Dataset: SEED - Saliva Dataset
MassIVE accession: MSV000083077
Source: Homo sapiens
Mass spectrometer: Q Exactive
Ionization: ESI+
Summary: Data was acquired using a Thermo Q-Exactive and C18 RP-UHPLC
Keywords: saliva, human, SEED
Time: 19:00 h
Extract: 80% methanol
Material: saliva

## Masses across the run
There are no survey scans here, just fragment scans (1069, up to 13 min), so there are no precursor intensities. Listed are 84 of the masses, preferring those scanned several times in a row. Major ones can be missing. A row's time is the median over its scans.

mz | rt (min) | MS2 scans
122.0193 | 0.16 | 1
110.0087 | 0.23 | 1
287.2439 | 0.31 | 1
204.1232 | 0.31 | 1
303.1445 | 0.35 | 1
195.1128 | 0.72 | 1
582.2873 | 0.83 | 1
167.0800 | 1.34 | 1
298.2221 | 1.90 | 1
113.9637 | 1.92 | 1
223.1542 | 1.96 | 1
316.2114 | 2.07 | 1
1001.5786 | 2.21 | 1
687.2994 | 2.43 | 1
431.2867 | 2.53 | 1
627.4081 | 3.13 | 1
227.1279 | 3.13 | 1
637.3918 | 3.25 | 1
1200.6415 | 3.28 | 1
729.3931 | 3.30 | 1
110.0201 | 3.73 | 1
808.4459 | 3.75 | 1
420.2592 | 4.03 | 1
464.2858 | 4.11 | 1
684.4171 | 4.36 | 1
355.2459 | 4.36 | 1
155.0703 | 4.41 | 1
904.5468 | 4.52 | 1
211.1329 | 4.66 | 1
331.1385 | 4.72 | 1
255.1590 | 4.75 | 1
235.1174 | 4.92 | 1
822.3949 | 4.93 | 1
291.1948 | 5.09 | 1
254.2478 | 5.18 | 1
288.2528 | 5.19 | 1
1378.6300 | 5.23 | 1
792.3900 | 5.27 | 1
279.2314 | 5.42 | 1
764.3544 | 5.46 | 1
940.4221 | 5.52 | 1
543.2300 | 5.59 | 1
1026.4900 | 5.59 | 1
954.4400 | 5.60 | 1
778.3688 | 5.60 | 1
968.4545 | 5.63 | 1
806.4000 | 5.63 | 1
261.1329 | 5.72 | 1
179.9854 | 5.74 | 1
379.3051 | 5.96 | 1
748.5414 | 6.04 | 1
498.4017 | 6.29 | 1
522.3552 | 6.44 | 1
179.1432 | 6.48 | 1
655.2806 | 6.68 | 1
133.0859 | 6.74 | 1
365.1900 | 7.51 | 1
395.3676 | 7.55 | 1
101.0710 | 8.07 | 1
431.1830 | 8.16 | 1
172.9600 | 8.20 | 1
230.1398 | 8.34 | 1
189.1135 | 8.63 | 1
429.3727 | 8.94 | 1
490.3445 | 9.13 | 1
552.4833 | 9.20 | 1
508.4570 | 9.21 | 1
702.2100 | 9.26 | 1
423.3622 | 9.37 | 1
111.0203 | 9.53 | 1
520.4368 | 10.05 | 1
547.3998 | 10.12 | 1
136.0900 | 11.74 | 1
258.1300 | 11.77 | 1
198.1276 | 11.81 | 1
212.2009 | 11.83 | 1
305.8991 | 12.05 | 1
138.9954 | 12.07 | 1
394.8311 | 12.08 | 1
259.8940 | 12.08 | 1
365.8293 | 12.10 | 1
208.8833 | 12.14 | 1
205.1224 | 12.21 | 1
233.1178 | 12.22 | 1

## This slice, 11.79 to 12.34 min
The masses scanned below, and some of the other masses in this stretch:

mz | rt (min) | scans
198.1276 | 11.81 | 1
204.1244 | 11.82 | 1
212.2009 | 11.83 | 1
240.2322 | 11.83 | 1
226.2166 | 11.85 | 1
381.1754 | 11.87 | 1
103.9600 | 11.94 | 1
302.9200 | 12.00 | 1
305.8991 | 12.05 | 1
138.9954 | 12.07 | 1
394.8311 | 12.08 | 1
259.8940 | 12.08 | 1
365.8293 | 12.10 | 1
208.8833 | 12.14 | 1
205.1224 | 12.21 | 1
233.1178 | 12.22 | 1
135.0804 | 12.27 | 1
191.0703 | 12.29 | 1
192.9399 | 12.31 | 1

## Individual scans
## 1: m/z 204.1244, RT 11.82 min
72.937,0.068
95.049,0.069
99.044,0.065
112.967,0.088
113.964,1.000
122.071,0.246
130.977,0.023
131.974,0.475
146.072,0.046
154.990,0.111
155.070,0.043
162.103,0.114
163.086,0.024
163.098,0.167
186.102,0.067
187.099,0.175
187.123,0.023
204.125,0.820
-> Tentative composition C10H14N5+. This scan alone may not settle the call.

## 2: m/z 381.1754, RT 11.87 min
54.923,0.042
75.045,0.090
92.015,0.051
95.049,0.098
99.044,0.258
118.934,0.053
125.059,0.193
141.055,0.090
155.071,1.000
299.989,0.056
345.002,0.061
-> Likely formula C16H28O10 ([M+H]+, ion C16H29O10+). (p = 0.87).
Peaks:
  75.045 = C3H7O2+
  95.049 = C6H7O+
  99.044 = C5H7O2+
  125.059 = C7H9O2+
  141.055 = C7H9O3+
  155.071 = C8H11O3+

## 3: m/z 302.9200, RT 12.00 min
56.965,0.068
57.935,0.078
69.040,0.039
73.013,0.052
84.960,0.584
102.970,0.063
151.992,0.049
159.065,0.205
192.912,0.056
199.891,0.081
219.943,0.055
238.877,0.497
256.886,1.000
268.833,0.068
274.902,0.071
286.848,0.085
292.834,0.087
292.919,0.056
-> Reads as inorganic or metal-containing ion. (p = 0.80)

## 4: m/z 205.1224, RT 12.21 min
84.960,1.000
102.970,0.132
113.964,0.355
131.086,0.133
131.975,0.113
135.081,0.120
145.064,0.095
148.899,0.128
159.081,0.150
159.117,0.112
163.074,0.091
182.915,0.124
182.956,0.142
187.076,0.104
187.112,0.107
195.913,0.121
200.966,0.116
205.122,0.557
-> Tentative composition C13H17O2+. This spectrum alone may not be enough to confirm it. Much of the strong signal is not assigned to this ion.

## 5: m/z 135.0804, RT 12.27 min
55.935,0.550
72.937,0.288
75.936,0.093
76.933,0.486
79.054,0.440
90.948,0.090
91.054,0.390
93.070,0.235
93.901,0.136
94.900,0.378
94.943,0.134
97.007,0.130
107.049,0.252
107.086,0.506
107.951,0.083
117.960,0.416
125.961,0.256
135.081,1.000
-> The ion is C9H11O+.

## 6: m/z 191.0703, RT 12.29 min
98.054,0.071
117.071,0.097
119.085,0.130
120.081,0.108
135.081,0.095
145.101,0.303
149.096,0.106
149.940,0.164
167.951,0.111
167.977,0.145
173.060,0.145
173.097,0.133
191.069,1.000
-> Neutral losses: H2O to 173.060, C2H2O3 to 117.071. By mass alone: 135.081 C9H11O+, 119.085 C9H11+.

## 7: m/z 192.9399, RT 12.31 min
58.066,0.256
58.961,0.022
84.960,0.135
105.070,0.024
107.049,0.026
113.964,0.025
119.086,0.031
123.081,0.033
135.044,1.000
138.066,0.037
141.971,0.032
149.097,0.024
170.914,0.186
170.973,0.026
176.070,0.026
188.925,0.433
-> Reads as inorganic or metal-containing ion. (p = 0.80)

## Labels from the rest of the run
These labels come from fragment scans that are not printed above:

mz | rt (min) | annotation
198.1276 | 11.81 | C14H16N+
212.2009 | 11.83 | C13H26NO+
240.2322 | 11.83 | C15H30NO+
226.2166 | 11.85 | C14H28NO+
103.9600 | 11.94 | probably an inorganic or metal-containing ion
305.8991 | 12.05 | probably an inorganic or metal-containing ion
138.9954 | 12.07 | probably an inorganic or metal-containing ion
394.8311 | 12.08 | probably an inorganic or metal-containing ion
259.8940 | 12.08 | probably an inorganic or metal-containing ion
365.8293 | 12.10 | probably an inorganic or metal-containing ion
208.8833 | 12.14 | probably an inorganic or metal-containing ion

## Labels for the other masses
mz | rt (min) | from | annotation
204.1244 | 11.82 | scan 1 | tentatively C10H14N5+
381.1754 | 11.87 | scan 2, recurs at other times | probably C16H28O10 [M+H]+ (perhaps background, or a peak's tail)
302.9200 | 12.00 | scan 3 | probably an inorganic or metal-containing ion
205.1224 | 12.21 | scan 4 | tentatively C13H17O2+ (the spectrum may be mixed)
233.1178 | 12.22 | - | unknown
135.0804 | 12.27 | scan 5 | probably C9H11O+
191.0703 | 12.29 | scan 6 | unknown
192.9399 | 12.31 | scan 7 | probably an inorganic or metal-containing ion